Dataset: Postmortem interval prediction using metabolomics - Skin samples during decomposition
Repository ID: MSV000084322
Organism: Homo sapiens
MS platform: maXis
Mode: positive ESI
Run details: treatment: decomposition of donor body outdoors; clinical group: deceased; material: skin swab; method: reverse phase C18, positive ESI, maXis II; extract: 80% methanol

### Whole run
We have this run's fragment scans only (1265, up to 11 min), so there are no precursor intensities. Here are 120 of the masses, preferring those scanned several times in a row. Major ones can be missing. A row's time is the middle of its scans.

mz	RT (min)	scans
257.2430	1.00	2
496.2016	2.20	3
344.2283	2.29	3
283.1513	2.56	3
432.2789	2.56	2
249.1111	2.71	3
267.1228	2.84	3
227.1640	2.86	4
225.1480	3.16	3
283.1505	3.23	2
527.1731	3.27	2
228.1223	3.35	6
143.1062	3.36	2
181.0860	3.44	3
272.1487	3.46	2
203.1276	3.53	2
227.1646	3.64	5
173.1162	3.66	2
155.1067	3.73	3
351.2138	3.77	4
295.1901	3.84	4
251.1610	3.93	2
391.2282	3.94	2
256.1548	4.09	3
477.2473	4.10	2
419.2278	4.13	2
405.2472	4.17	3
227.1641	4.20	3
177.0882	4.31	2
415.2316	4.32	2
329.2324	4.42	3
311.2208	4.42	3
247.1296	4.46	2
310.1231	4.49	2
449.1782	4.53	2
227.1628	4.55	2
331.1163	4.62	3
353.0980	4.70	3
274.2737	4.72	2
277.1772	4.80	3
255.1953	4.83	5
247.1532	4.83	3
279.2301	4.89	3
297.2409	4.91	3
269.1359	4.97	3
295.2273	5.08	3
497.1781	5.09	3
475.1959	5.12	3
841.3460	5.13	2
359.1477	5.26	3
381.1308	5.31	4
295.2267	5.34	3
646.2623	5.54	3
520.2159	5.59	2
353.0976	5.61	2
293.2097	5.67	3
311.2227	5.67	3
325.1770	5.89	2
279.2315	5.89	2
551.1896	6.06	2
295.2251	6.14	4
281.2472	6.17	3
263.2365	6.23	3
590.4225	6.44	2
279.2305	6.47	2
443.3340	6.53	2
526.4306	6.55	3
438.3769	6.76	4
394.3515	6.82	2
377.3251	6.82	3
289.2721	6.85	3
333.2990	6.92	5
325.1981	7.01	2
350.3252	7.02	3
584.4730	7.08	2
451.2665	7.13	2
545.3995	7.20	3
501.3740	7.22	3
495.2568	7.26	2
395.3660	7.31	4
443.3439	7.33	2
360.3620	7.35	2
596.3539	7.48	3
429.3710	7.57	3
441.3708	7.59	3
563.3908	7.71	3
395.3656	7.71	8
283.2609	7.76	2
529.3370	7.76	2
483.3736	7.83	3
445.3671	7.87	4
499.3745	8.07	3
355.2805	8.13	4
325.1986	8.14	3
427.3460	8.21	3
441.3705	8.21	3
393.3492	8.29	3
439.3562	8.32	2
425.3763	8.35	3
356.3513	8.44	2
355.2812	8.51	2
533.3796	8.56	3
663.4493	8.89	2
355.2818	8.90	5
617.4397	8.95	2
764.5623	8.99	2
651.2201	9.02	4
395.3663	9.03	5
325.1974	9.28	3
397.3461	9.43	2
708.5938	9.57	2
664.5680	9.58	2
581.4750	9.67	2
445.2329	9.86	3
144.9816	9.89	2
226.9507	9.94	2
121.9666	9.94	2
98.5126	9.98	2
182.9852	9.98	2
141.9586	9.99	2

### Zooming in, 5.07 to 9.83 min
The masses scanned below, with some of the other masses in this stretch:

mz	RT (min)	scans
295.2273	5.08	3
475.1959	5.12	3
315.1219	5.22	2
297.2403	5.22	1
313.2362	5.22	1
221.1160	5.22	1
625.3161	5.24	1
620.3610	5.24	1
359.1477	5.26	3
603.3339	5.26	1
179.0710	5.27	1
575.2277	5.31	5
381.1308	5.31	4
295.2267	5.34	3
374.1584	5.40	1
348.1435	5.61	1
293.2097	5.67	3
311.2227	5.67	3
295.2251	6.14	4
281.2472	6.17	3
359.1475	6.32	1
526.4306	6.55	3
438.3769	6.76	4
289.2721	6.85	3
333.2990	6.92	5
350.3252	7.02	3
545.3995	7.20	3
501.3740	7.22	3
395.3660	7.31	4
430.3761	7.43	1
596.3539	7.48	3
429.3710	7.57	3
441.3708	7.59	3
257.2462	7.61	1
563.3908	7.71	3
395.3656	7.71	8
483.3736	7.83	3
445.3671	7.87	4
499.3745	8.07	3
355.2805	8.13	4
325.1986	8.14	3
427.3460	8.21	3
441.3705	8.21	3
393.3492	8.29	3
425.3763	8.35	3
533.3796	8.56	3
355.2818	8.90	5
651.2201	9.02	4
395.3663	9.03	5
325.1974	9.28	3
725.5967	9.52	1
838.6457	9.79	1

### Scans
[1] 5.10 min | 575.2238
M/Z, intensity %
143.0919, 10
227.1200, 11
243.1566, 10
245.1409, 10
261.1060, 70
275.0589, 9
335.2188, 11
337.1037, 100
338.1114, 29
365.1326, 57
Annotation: Likely formula C31H36O9 ([M+Na]+, ion C31H36NaO9+). This scan alone may not settle the call.
Fragment ions: 245.1409 = C12H21O5+; 365.1326 = C20H22NaO5+

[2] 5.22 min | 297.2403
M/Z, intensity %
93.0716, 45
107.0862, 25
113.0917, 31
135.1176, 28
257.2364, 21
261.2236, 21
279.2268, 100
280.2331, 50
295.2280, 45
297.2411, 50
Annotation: Ion formula probably C18H33O3+.

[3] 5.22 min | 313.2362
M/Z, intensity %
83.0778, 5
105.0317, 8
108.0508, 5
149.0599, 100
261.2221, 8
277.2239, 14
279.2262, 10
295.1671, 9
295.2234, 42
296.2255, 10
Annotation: The ion is C18H33O4+. This scan alone may not settle the call.
Fragment ions: 149.0599 = C9H9O2+

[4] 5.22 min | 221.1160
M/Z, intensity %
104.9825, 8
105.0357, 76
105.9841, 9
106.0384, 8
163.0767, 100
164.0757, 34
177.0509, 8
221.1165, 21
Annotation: The ion is C13H17O3+. This scan alone may not settle the call.

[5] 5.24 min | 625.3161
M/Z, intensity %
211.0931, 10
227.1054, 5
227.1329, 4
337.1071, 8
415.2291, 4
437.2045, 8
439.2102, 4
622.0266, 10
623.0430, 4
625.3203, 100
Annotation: The ion is C30H50NaO12+. Another ion of the same compound would help confirm this.

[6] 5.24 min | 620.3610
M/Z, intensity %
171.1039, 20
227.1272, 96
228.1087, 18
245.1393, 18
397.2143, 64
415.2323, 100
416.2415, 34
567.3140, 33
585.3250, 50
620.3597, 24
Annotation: Ion formula probably C30H54NO12+.
Fragment ions: 227.1272 = C12H19O4+; 228.1087 = C7H18NO7+; 245.1393 = C12H21O5+; 415.2323 = C21H35O8+; 567.3140 = C30H47O10+ loss of 2 H2O + NH3; 585.3250 = C30H49O11+ loss of H2O + NH3; 620.3597 = C30H54NO12+ (precursor)

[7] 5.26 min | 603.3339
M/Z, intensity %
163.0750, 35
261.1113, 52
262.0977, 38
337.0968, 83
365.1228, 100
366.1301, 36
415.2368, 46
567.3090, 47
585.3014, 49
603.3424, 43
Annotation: The ion is C30H51O12+. This scan alone may not settle the call. Some main peaks are unassigned, so the spectrum may be mixed.

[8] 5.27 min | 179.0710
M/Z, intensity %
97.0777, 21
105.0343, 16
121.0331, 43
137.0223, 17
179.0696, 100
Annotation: Ion formula probably C10H11O3+. This scan alone may not settle the call.

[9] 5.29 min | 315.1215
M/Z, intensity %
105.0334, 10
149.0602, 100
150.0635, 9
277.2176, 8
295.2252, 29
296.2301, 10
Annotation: Likely formula C18H18O5 ([M+H]+, ion C18H19O5+). This scan alone may not settle the call.
Candidates for C18H18O5 [M+H]+, with the chance of each: Diethylene glycol dibenzoate, O=C(OCCOCCOC(=O)c1ccccc1)c1ccccc1 0.23; other 0.77
Fragment ions: 105.0334 = C7H5O+; 149.0602 = C9H9O2+

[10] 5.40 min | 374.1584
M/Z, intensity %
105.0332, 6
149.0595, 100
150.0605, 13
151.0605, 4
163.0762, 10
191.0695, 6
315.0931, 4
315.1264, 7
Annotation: Ion formula probably C20H24NO6+.
Fragment ions: 105.0332 = C7H5O+; 149.0595 = C9H9O2+; 151.0605 = C5H11O5+; 163.0762 = C10H11O2+; 191.0695 = C11H11O3+; 315.1264 = C18H19O5+ loss of C2H5NO

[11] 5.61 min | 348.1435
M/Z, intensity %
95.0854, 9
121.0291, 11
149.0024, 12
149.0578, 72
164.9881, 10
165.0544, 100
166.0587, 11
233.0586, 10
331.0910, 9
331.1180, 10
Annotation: Ion formula probably C18H22NO6+.
Fragment ions: 95.0854 = C7H11+; 121.0291 = C7H5O2+; 165.0544 = C9H9O3+; 233.0586 = C16H9O2+; 331.1180 = C18H19O6+ loss of NH3

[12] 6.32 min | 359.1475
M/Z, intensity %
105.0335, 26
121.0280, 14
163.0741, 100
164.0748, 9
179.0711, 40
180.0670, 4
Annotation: Likely formula C20H22O6 ([M+H]+, ion C20H23O6+). Class: Benzene and substituted derivatives.
Fragment ions: 105.0335 = C7H5O+; 121.0280 = C7H5O2+; 163.0741 = C10H11O2+; 179.0711 = C10H11O3+

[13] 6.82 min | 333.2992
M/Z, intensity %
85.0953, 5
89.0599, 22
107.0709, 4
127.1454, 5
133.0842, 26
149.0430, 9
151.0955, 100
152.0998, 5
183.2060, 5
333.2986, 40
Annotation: Likely formula C19H40O4 ([M+H]+, ion C19H41O4+). Class: Organooxygen compounds.
Candidates for C19H40O4 [M+H]+, with the chance of each: 2-[2-(2-tridecoxyethoxy)ethoxy]ethanol, CCCCCCCCCCCCCOCCOCCOCCO 0.51; 2-[2-[2-(11-methyldodecoxy)ethoxy]ethoxy]ethanol, CC(C)CCCCCCCCCCOCCOCCOCCO 0.05; other 0.44
Fragment ions: 107.0709 = C4H11O3+; 151.0955 = C6H15O4+; 333.2986 = C19H41O4+ (precursor)

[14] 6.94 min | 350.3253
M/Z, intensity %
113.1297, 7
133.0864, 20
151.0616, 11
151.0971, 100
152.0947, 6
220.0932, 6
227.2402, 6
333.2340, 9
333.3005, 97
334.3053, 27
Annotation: Likely formula C19H40O4 ([M+NH4]+, ion C19H44NO4+).
Candidates for C19H40O4 [M+NH4]+, with the chance of each: 2-[2-(2-tridecoxyethoxy)ethoxy]ethanol, CCCCCCCCCCCCCOCCOCCOCCO 0.50; 2-[2-[2-(11-methyldodecoxy)ethoxy]ethoxy]ethanol, CC(C)CCCCCCCCCCOCCOCCOCCO 0.08; other 0.42
Fragment ions: 151.0971 = C6H15O4+; 333.3005 = C19H41O4+ loss of NH3

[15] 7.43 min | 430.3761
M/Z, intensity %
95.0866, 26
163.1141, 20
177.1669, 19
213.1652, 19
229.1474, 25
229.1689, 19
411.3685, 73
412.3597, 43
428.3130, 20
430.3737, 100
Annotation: Ion formula probably C29H49O2+. The selected precursor is its M+1 isotope peak.

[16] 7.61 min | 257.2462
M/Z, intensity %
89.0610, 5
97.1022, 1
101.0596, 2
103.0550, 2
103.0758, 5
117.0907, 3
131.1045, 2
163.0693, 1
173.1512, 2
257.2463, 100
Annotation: The ion is C16H33O2+.
Candidates for C16H32O2 [M+H]+, with the chance of each: Methyl pentadecanoate, CCCCCCCCCCCCCCC(=O)OC 0.23; Ethyl myristate, CCCCCCCCCCCCCC(=O)OCC 0.03; other 0.74
Fragment ions: 97.1022 = C7H13+; 101.0596 = C5H9O2+; 103.0758 = C5H11O2+; 117.0907 = C6H13O2+; 257.2463 = C16H33O2+ (precursor)

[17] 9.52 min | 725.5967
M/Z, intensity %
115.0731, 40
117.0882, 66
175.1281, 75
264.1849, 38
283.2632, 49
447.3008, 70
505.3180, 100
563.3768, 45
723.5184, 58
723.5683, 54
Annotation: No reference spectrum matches. No confident formula.

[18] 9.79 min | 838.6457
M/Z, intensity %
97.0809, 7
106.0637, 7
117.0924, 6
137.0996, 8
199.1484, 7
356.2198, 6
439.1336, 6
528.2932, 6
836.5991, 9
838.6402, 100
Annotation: Ion formula probably C46H89NNaO10+. Another ion of the same compound would help confirm this.
Fragment ions: 117.0924 = C6H13O2+; 199.1484 = C15H19+; 838.6402 = C46H89NNaO10+ (precursor)

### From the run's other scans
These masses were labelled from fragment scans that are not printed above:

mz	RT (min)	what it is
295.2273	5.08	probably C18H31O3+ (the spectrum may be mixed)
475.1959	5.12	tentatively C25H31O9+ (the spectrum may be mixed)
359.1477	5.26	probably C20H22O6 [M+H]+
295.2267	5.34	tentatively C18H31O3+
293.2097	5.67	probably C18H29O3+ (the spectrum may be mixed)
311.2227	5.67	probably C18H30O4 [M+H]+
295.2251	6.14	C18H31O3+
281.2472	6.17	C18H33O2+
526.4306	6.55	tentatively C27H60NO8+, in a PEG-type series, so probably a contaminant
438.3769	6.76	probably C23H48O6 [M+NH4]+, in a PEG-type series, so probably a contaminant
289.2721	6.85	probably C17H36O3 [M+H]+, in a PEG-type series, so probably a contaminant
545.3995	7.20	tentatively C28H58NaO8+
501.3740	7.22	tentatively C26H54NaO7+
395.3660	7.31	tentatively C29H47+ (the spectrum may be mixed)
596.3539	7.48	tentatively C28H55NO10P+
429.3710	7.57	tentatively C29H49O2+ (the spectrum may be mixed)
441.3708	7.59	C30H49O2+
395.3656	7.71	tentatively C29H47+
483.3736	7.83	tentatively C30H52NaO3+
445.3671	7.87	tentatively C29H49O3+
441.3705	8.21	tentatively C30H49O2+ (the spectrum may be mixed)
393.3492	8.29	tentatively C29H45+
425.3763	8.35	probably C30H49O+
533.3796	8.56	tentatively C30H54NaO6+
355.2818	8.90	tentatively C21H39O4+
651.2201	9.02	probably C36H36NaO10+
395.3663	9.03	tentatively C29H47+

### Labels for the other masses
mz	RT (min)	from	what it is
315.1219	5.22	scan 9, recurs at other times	probably C18H18O5 [M+H]+ (perhaps background, or a peak's tail)
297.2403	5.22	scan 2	tentatively C18H33O3+
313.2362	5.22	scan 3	probably C18H33O4+
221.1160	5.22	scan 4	probably C13H17O3+
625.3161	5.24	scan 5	probably C30H50NaO12+
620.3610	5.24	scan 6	tentatively C30H54NO12+
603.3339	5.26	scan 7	probably C30H51O12+ (the spectrum may be mixed)
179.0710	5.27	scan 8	tentatively C10H11O3+
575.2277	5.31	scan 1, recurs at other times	probably C31H36O9 [M+Na]+ (perhaps background, or a peak's tail)
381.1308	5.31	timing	probably [M+Na]+ of the molecule that gives 359.1477 (C20H22O6)
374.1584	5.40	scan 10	tentatively C20H24NO6+
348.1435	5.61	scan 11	tentatively C18H22NO6+
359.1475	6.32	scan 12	probably C20H22O6 [M+H]+
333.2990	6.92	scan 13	probably C19H40O4 [M+H]+, in a PEG-type series, so probably a contaminant
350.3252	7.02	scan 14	probably C19H40O4 [M+NH4]+, in a PEG-type series, so probably a contaminant
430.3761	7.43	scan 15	perhaps an isotope peak of C29H49O2+
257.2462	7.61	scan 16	C16H33O2+
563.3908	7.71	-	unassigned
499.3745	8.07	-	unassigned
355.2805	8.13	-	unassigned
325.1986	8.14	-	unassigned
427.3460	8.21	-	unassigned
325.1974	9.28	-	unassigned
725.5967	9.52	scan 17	unassigned
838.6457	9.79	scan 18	tentatively C46H89NNaO10+

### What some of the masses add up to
- At 5.26 min, 2 masses probably come from one molecule, C20H22O6: 359.1477 [M+H]+ and 381.1308 [M+Na]+.